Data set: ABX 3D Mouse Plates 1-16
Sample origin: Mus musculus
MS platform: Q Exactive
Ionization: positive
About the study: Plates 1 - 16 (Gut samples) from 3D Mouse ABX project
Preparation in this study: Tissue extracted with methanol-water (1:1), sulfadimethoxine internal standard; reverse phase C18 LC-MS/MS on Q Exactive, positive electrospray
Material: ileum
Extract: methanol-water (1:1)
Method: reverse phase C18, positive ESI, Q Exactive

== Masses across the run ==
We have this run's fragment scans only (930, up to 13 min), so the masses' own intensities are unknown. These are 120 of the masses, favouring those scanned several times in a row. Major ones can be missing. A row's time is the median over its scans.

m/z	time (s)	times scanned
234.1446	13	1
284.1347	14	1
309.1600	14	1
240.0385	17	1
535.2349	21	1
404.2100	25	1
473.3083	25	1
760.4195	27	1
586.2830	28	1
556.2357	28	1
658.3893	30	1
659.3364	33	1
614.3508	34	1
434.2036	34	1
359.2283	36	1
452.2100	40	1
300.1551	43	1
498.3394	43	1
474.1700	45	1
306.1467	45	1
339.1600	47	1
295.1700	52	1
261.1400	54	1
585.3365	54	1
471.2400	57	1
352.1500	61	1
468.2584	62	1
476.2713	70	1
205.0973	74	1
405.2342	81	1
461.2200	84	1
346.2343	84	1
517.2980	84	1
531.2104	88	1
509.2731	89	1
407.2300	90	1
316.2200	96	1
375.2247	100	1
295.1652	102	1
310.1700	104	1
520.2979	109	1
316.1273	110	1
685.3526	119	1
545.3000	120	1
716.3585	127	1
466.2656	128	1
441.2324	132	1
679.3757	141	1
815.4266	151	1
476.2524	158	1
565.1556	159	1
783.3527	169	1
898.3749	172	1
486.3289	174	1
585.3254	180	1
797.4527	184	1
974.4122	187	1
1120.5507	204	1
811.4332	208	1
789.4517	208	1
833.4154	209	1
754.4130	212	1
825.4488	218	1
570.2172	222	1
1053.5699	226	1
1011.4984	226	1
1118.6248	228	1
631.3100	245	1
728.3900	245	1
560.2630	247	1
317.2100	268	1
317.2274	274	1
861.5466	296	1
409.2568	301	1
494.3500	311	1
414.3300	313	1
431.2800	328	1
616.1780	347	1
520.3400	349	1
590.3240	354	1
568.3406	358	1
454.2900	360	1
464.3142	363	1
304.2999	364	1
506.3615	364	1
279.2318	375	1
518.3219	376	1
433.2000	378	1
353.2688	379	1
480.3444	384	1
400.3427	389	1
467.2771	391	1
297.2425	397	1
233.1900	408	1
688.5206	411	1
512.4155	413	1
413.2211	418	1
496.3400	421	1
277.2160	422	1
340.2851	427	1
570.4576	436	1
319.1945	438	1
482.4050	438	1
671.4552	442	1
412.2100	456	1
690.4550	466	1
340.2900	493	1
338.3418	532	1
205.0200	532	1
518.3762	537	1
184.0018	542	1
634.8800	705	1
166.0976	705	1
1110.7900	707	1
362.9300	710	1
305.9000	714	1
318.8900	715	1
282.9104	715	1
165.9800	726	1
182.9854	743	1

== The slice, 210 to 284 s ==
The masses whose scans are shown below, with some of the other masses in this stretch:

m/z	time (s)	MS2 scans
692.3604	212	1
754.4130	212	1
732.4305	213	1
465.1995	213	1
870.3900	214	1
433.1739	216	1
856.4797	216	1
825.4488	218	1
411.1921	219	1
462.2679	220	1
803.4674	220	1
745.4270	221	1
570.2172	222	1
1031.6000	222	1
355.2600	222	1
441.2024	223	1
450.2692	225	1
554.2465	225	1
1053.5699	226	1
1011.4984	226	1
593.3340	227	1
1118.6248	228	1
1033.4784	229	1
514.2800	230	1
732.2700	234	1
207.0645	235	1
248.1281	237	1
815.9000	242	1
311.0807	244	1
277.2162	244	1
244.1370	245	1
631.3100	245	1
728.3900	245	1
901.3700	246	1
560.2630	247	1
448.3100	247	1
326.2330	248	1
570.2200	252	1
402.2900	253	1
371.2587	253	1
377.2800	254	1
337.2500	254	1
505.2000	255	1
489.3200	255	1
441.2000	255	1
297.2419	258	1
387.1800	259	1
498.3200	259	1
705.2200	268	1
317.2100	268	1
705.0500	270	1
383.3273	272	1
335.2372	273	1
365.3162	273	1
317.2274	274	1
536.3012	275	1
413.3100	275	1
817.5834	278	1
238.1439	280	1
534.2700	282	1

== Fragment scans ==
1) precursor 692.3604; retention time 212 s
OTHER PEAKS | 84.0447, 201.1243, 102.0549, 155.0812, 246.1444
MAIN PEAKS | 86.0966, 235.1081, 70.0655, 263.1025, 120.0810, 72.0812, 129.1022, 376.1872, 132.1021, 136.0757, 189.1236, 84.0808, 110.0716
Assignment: Best ion formula, uncertain: C32H50N7O10+. (p = 0.52).
Peak assignments: 70.0655 C4H8N+ | 72.0812 C4H10N+ | 84.0447 C4H6NO+ | 84.0808 C5H10N+ | 86.0966 C5H12N+ | 102.0549 C4H8NO2+ | 110.0716 C5H8N3+ | 120.0810 C8H10N+ | 132.1021 C6H14NO2+ | 136.0757 C8H10NO+ | 155.0812 C7H11N2O2+ | 189.1236 C8H17N2O3+ | 201.1243 C9H17N2O3+ | 235.1081 C12H15N2O3+ | 246.1444 C10H20N3O4+ | 263.1025 C13H15N2O4+

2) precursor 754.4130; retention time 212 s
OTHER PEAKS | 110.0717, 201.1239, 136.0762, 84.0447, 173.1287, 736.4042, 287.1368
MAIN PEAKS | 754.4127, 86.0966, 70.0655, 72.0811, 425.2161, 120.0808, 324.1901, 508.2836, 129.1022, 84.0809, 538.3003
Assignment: Likely formula C36H57N7O9 ([M+Na]+, ion C36H57N7NaO9+). Another ion of the same compound would help confirm this. (p = 0.71).
Peak assignments: 70.0655 C4H8N+ | 72.0811 C4H10N+ | 84.0447 C4H6NO+ | 84.0809 C5H10N+ | 86.0966 C5H12N+ | 110.0717 C5H8N3+ | 120.0808 C8H10N+ | 136.0762 C8H10NO+ | 173.1287 C8H17N2O2+ | 201.1239 C9H17N2O3+ | 287.1368 C14H20N2NaO3+ | 736.4042 C36H55N7NaO8+ loss of H2O | 754.4127 C36H57N7NaO9+ (precursor)

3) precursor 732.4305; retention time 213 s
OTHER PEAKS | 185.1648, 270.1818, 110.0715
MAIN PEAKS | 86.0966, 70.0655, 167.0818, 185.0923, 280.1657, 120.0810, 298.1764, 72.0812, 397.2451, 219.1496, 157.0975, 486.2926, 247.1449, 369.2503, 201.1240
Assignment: Comes out with scan 2, and together they fit one molecule, C36H57N7O9, as [M+Na]+ there and [M+H]+ here. So this ion is probably C36H58N7O9+.
Peak assignments: 70.0655 C4H8N+ | 72.0812 C4H10N+ | 86.0966 C5H12N+ | 110.0715 C5H8N3+ | 120.0810 C8H10N+ | 157.0975 C7H13N2O2+ | 167.0818 C8H11N2O2+ | 185.0923 C8H13N2O3+ | 185.1648 C10H21N2O+ | 201.1240 C9H17N2O3+ | 219.1496 C13H19N2O+ | 247.1449 C14H19N2O2+ | 270.1818 C13H24N3O3+ | 280.1657 C14H22N3O3+ | 298.1764 C14H24N3O4+ | 486.2926 C22H40N5O7+

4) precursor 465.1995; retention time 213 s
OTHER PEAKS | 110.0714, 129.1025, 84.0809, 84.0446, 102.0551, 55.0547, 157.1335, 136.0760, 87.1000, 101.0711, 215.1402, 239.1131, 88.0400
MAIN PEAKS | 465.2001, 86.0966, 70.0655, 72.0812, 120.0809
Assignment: Likely formula C24H30N2O6 ([M+Na]+, ion C24H30N2NaO6+). (p = 0.87). Class: Cinnamic acids and derivatives. Another ion of the same compound would help confirm this.
Peak assignments: 55.0547 C4H7+ | 70.0655 C4H8N+ | 72.0812 C4H10N+ | 84.0446 C4H6NO+ | 84.0809 C5H10N+ | 86.0966 C5H12N+ | 102.0551 C4H8NO2+ | 120.0809 C8H10N+ | 136.0760 C8H10NO+ | 157.1335 C8H17N2O+ | 465.2001 C24H30N2NaO6+ (precursor)

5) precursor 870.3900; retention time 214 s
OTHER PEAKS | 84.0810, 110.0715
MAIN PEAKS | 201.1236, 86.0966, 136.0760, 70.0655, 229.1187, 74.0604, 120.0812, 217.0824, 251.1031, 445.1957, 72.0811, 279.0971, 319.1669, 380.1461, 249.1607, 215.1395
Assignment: Best ion formula, uncertain: C38H60N7O14S+. (p = 0.65).
Peak assignments: 70.0655 C4H8N+ | 72.0811 C4H10N+ | 74.0604 C3H8NO+ | 84.0810 C5H10N+ | 86.0966 C5H12N+ | 110.0715 C5H8N3+ | 120.0812 C8H10N+ | 136.0760 C8H10NO+ | 201.1236 C9H17N2O3+ | 215.1395 C10H19N2O3+ | 217.0824 C8H13N2O5+ | 229.1187 C10H17N2O4+ | 249.1607 C14H21N2O2+ | 251.1031 C12H15N2O4+ | 279.0971 C13H15N2O5+

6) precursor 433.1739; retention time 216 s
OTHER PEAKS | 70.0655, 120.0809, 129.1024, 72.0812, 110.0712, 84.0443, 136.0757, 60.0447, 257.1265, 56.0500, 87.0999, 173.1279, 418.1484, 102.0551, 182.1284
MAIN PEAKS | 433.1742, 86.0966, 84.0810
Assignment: Best ion formula, uncertain: C23H26N2NaO5+. (p = 0.70).
Peak assignments: 60.0447 C2H6NO+ | 70.0655 C4H8N+ | 72.0812 C4H10N+ | 84.0443 C4H6NO+ | 84.0810 C5H10N+ | 86.0966 C5H12N+ | 120.0809 C8H10N+ | 136.0757 C8H10NO+ | 433.1742 C23H26N2NaO5+ (precursor)

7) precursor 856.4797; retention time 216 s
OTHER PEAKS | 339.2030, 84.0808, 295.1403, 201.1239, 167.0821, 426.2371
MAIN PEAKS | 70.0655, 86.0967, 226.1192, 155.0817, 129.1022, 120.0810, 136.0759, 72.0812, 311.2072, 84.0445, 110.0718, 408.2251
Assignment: Fragments with one fitting formula: 167.0821 C8H11N2O2+, 155.0817 C7H11N2O2+, 136.0759 C8H10NO+, 120.0810 C8H10N+, 86.0967 C5H12N+, 84.0808 C5H10N+, 84.0445 C4H6NO+, 72.0812 C4H10N+, 70.0655 C4H8N+. Possible markers: 136.0759 (tyrosine immonium), 120.0810 (phenylalanine immonium), 86.0967 (leucine or isoleucine immonium).

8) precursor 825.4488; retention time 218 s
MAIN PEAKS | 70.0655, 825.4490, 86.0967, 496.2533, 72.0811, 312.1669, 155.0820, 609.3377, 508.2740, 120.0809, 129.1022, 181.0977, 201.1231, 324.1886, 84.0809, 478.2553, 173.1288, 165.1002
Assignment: Best ion formula, uncertain: C41H61N8O10+. This scan alone may not settle the call. (p = 0.73).
Peak assignments: 70.0655 C4H8N+ | 72.0811 C4H10N+ | 84.0809 C5H10N+ | 86.0967 C5H12N+ | 120.0809 C8H10N+ | 155.0820 C7H11N2O2+ | 173.1288 C8H17N2O2+ | 181.0977 C9H13N2O2+ | 201.1231 C9H17N2O3+ | 324.1886 C11H26N5O6+ | 508.2740 C19H38N7O9+ | 825.4490 C41H61N8O10+ (precursor)

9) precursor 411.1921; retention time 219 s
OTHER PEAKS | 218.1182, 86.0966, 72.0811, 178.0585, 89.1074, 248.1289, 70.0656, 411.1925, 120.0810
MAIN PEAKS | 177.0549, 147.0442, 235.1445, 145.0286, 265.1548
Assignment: Likely COc1cc(C=CC(=O)NCCCCNC(=O)C=Cc2ccc(O)cc2)ccc1O (C23H26N2O5, [M+H]+). (p = 0.71). Class: Cinnamic acids and derivatives.
Peak assignments: 72.0811 C4H10N+ | 86.0966 C5H12N+ | 145.0286 C9H5O2+ | 147.0442 C9H7O2+ coumaroyl acylium | 177.0549 C10H9O3+ feruloyl acylium | 218.1182 C13H16NO2+ (*CCCCNC(=O)C=Cc1ccc(O)cc1) | 235.1445 C13H19N2O2+ (*NCCCCNC(=O)C=Cc1ccc(O)cc1) | 265.1548 C14H21N2O3+ | 411.1925 C23H27N2O5+ (precursor)
Candidates for C23H26N2O5 [M+H]+, with the chance of each: COc1cc(C=CC(=O)NCCCCNC(=O)C=Cc2ccc(O)cc2)ccc1O 0.71 | Coumaroyl feruloylputrescine, COc1cc(C=CC(=O)N(CCCCN)C(=O)C=Cc2ccc(O)cc2)ccc1O 0.04 | other 0.25

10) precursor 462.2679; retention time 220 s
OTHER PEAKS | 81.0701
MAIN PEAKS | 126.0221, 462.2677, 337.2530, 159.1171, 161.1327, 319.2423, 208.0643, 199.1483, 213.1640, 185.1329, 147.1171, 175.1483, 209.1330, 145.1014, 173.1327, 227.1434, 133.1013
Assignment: Best ion formula, uncertain: C26H40NO4S+. (p = 0.64).
Peak assignments: 81.0701 C6H9+ | 126.0221 C2H8NO3S+ | 133.1013 C10H13+ | 145.1014 C11H13+ | 147.1171 C11H15+ | 159.1171 C12H15+ | 161.1327 C12H17+ | 173.1327 C13H17+ | 175.1483 C13H19+ | 185.1329 C14H17+ | 199.1483 C15H19+ | 208.0643 C7H14NO4S+ | 209.1330 C16H17+ | 213.1640 C16H21+ | 227.1434 C16H19O+ | 319.2423 C24H31+ | 337.2530 C24H33O+ | 462.2677 C26H40NO4S+ (precursor)

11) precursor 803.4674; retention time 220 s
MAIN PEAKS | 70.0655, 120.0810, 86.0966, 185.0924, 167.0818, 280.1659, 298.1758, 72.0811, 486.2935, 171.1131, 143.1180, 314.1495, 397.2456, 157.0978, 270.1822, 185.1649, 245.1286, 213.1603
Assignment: Best ion formula, uncertain: C39H63N8O10+. (p = 0.59).
Peak assignments: 70.0655 C4H8N+ | 72.0811 C4H10N+ | 86.0966 C5H12N+ | 120.0810 C8H10N+ | 143.1180 C7H15N2O+ | 157.0978 C7H13N2O2+ | 167.0818 C8H11N2O2+ | 171.1131 C8H15N2O2+ | 185.0924 C8H13N2O3+ | 185.1649 C10H21N2O+ | 213.1603 C11H21N2O2+ | 245.1286 C14H17N2O2+ | 270.1822 C13H24N3O3+ | 280.1659 C14H22N3O3+ | 298.1758 C14H24N3O4+ | 314.1495 C17H20N3O3+ | 486.2935 C22H40N5O7+

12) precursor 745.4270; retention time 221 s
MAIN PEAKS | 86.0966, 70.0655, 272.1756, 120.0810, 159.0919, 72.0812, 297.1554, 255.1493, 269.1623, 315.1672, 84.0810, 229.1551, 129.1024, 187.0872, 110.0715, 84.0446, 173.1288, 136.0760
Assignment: Best ion formula, uncertain: C36H57N8O9+. (p = 0.53).
Peak assignments: 70.0655 C4H8N+ | 72.0812 C4H10N+ | 84.0446 C4H6NO+ | 84.0810 C5H10N+ | 86.0966 C5H12N+ | 110.0715 C5H8N3+ | 120.0810 C8H10N+ | 136.0760 C8H10NO+ | 159.0919 C10H11N2+ | 173.1288 C8H17N2O2+ | 187.0872 C11H11N2O+ | 229.1551 C11H21N2O3+ | 255.1493 C16H19N2O+ | 272.1756 C16H22N3O+

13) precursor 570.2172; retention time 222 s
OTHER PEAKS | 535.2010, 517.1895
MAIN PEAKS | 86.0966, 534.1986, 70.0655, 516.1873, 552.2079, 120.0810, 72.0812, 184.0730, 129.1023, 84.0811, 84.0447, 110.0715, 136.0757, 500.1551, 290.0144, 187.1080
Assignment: Neutral losses: H2O to 552.2079, 3 H2O to 516.1873. Fragments with one fitting formula: 136.0757 C8H10NO+, 120.0810 C8H10N+, 110.0715 C5H8N3+, 86.0966 C5H12N+, 84.0811 C5H10N+, 84.0447 C4H6NO+, 72.0812 C4H10N+, 70.0655 C4H8N+. Possible markers: 120.0810 (phenylalanine immonium), 84.0811 (lysine or pipecolate immonium), 84.0447 (glutamate or glutamine fragment). Tentative formulas, best first: C25H33N5NaO9+ 0.23; C31H32N5O4S+ 0.14.

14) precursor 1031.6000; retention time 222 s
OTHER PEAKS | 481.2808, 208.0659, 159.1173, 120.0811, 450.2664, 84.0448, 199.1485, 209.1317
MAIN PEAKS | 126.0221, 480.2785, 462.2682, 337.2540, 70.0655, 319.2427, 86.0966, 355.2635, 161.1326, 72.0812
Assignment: Fragments with one fitting formula: 161.1326 C12H17+, 159.1173 C12H15+, 86.0966 C5H12N+, 72.0812 C4H10N+, 70.0655 C4H8N+. Possible markers: 86.0966 (leucine or isoleucine immonium), 70.0655 (proline immonium).

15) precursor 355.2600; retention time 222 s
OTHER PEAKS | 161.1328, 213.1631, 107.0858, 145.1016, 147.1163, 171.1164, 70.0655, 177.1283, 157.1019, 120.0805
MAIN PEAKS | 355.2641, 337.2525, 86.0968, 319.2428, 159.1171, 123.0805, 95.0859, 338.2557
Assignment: Fragments with one fitting formula: 161.1328 C12H17+, 159.1171 C12H15+, 145.1016 C11H13+, 123.0805 C8H11O+, 120.0805 C8H10N+, 107.0858 C8H11+, 95.0859 C7H11+, 86.0968 C5H12N+, 70.0655 C4H8N+. Possible markers: 86.0968 (leucine or isoleucine immonium).

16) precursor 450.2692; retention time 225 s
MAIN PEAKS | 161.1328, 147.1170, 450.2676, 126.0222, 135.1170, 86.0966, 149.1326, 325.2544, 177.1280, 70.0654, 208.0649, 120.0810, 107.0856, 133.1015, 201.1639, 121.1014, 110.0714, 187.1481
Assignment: [M+H-2H2O]+ of C25H43NO6S; a weak lead is CC(CC(=O)NCCS(=O)(=O)O)C1CCC2C3C(O)CC4CC(O)CCC4(C)C3CCC12C or something close to it. (p = 0.67). Class: Steroids and steroid derivatives.
Peak assignments: 70.0654 C4H8N+ | 86.0966 C5H12N+ | 107.0856 C8H11+ | 120.0810 C8H10N+ | 121.1014 C9H13+ | 126.0222 C2H8NO3S+ | 133.1015 C10H13+ | 135.1170 C10H15+ | 147.1170 C11H15+ | 149.1326 C11H17+ | 161.1328 C12H17+ | 177.1280 C12H17O+ | 187.1481 C14H19+ | 201.1639 C15H21+ | 208.0649 C7H14NO4S+ | 325.2544 C23H33O+ | 450.2676 C25H40NO4S+ (precursor)

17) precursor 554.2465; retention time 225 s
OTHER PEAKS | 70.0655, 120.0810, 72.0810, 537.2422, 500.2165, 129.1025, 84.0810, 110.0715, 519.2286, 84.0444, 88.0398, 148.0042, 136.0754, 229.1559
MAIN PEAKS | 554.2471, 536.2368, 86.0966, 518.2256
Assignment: Neutral losses: H2O to 536.2368, 2 H2O to 518.2256, 3 H2O to 500.2165. Fragments with one fitting formula: 120.0810 C8H10N+, 110.0715 C5H8N3+, 86.0966 C5H12N+, 84.0810 C5H10N+, 72.0810 C4H10N+, 70.0655 C4H8N+. Possible markers: 120.0810 (phenylalanine immonium), 86.0966 (leucine or isoleucine immonium), 70.0655 (proline immonium). Tentative formulas, best first: C24H36N5O10+ 0.14.

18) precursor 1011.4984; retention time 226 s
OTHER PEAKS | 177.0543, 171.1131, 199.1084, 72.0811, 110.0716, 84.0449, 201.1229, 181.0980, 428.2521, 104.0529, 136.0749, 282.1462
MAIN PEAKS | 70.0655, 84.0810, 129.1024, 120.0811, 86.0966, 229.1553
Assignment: Fragments with one fitting formula: 171.1131 C8H15N2O2+, 120.0811 C8H10N+, 110.0716 C5H8N3+, 86.0966 C5H12N+, 84.0810 C5H10N+, 84.0449 C4H6NO+, 72.0811 C4H10N+, 70.0655 C4H8N+. Possible markers: 120.0811 (phenylalanine immonium), 86.0966 (leucine or isoleucine immonium), 84.0810 (lysine or pipecolate immonium).

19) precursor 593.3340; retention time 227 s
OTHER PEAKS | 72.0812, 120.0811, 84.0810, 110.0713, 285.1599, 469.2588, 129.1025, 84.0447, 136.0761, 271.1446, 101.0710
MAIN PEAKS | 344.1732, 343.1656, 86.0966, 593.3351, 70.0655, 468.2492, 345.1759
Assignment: Best ion formula, uncertain: C33H45N4O6+. (p = 0.84). Class: Tetrapyrroles and derivatives. This scan alone may not settle the call.
Peak assignments: 70.0655 C4H8N+ | 72.0812 C4H10N+ | 84.0447 C4H6NO+ | 84.0810 C5H10N+ | 86.0966 C5H12N+ | 110.0713 C5H8N3+ | 120.0811 C8H10N+ | 136.0761 C8H10NO+ | 285.1599 C17H21N2O2+ | 343.1656 C19H23N2O4+ | 344.1732 C19H24N2O4+• | 468.2492 C26H34N3O5+ | 469.2588 C28H37O6+ | 593.3351 C33H45N4O6+ (precursor)
Candidates for C33H44N4O6 [M+H]+, with the chance of each: CCC1=C(C)C(Cc2[nH]c(C=C3N=C(CC4NC(=O)C(C)C4CC)C(C)=C3CCC(=O)O)c(CCC(=O)O)c2C)NC1=O (in silico) 0.11 | other 0.89

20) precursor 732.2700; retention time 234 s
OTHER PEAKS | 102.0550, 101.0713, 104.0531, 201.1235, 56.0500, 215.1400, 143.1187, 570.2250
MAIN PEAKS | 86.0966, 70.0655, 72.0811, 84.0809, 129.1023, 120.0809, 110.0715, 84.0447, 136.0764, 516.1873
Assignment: Fragments with one fitting formula: 136.0764 C8H10NO+, 120.0809 C8H10N+, 110.0715 C5H8N3+, 102.0550 C4H8NO2+, 101.0713 C4H9N2O+, 86.0966 C5H12N+, 84.0809 C5H10N+, 84.0447 C4H6NO+, 72.0811 C4H10N+, 70.0655 C4H8N+, 56.0500 C3H6N+. Possible markers: 136.0764 (tyrosine immonium), 120.0809 (phenylalanine immonium), 110.0715 (histidine immonium).

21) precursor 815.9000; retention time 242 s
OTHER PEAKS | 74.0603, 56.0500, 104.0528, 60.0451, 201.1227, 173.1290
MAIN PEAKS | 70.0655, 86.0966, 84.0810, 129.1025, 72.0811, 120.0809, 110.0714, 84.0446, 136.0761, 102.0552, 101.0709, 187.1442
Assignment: Fragments with one fitting formula: 173.1290 C8H17N2O2+, 136.0761 C8H10NO+, 120.0809 C8H10N+, 110.0714 C5H8N3+, 102.0552 C4H8NO2+, 101.0709 C4H9N2O+, 86.0966 C5H12N+, 84.0810 C5H10N+, 84.0446 C4H6NO+, 74.0603 C3H8NO+, 72.0811 C4H10N+, 70.0655 C4H8N+, 60.0451 C2H6NO+, 56.0500 C3H6N+. Possible markers: 136.0761 (tyrosine immonium), 120.0809 (phenylalanine immonium), 110.0714 (histidine immonium).

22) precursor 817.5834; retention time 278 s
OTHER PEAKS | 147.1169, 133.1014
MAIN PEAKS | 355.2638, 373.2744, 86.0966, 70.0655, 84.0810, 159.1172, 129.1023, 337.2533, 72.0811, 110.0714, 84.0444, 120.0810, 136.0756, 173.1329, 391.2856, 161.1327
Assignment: Fragments with one fitting formula: 173.1329 C13H17+, 161.1327 C12H17+, 159.1172 C12H15+, 147.1169 C11H15+, 136.0756 C8H10NO+, 133.1014 C10H13+, 120.0810 C8H10N+, 110.0714 C5H8N3+, 86.0966 C5H12N+, 84.0810 C5H10N+, 84.0444 C4H6NO+, 72.0811 C4H10N+, 70.0655 C4H8N+. Possible markers: 120.0810 (phenylalanine immonium), 110.0714 (histidine immonium), 86.0966 (leucine or isoleucine immonium).

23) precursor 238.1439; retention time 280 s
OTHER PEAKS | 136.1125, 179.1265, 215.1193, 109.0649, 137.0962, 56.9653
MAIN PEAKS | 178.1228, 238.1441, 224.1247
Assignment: Likely formula C13H19NO3 ([M+H]+, ion C13H20NO3+). (p = 0.84).
Peak assignments: 136.1125 C9H14N+ | 178.1228 C11H16NO+ loss of C2H4O2 | 238.1441 C13H20NO3+ (precursor)

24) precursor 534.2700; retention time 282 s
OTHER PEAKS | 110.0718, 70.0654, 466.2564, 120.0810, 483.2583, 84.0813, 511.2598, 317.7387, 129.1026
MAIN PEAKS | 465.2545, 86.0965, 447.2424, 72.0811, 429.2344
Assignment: Fragments with one fitting formula: 120.0810 C8H10N+, 86.0965 C5H12N+, 84.0813 C5H10N+, 72.0811 C4H10N+, 70.0654 C4H8N+. Possible markers: 86.0965 (leucine or isoleucine immonium).

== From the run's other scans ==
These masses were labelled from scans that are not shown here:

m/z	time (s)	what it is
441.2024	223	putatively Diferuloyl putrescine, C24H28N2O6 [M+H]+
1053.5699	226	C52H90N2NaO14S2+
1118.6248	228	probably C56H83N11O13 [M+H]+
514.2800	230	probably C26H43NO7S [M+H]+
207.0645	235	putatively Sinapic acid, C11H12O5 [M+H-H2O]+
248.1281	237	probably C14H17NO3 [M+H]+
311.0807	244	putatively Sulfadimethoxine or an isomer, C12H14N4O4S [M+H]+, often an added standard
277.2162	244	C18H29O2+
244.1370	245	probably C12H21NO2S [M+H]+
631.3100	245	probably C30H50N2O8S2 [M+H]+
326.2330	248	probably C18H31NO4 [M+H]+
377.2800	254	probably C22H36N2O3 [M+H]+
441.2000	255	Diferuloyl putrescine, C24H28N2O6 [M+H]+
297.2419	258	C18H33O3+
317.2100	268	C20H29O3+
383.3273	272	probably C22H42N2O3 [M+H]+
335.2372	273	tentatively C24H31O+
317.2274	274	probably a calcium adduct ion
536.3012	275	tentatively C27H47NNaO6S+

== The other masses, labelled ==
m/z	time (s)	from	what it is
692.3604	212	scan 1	tentatively C32H50N7O10+
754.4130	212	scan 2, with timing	probably [M+Na]+ of the molecule that gives 732.4305 (C36H57N7O9)
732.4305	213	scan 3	probably C36H57N7O9 [M+H]+
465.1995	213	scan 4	probably C24H30N2O6 [M+Na]+
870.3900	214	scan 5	tentatively C38H60N7O14S+
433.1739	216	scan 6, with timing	probably [M+Na]+ of the molecule that gives 411.1921 (C23H26N2O5)
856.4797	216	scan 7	unknown
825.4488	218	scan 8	tentatively C41H61N8O10+
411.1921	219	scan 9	likely COc1cc(C=CC(=O)NCCCCNC(=O)C=Cc2ccc(O)cc2)ccc1O, C23H26N2O5 [M+H]+
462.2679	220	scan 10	tentatively C26H40NO4S+
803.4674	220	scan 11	tentatively C39H63N8O10+
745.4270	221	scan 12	tentatively C36H57N8O9+
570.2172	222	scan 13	unknown
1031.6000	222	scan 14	unknown
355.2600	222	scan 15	unknown
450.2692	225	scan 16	tentatively CC(CC(=O)NCCS(=O)(=O)O)C1CCC2C3C(O)CC4CC(O)CCC4(C)C3CCC12C or an isomer, C25H43NO6S [M+H-2H2O]+
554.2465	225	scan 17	unknown
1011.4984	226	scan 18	unknown
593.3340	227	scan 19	tentatively C33H45N4O6+
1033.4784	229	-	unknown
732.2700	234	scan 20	unknown
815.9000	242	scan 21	unknown
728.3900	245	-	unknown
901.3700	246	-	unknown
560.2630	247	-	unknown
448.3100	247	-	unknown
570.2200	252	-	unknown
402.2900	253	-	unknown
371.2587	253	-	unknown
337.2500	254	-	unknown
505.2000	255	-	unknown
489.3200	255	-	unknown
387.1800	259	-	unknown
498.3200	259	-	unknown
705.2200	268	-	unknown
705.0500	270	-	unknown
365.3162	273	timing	probably [M+H-H2O]+ of the molecule that gives 383.3273 (C22H42N2O3)
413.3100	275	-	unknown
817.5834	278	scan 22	unknown
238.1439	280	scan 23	probably C13H19NO3 [M+H]+
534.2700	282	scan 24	unknown

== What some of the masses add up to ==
- At 213 s, 2 masses probably come from one molecule, C36H57N7O9: 732.4305 [M+H]+ and 754.4130 [M+Na]+.
- At 219 s, 2 masses probably come from one molecule, likely COc1cc(C=CC(=O)NCCCCNC(=O)C=Cc2ccc(O)cc2)ccc1O (C23H26N2O5): 411.1921 [M+H]+ and 433.1739 [M+Na]+.
- At 272 s, 2 masses probably come from one molecule, C22H42N2O3: 383.3273 [M+H]+ and 365.3162 [M+H-H2O]+.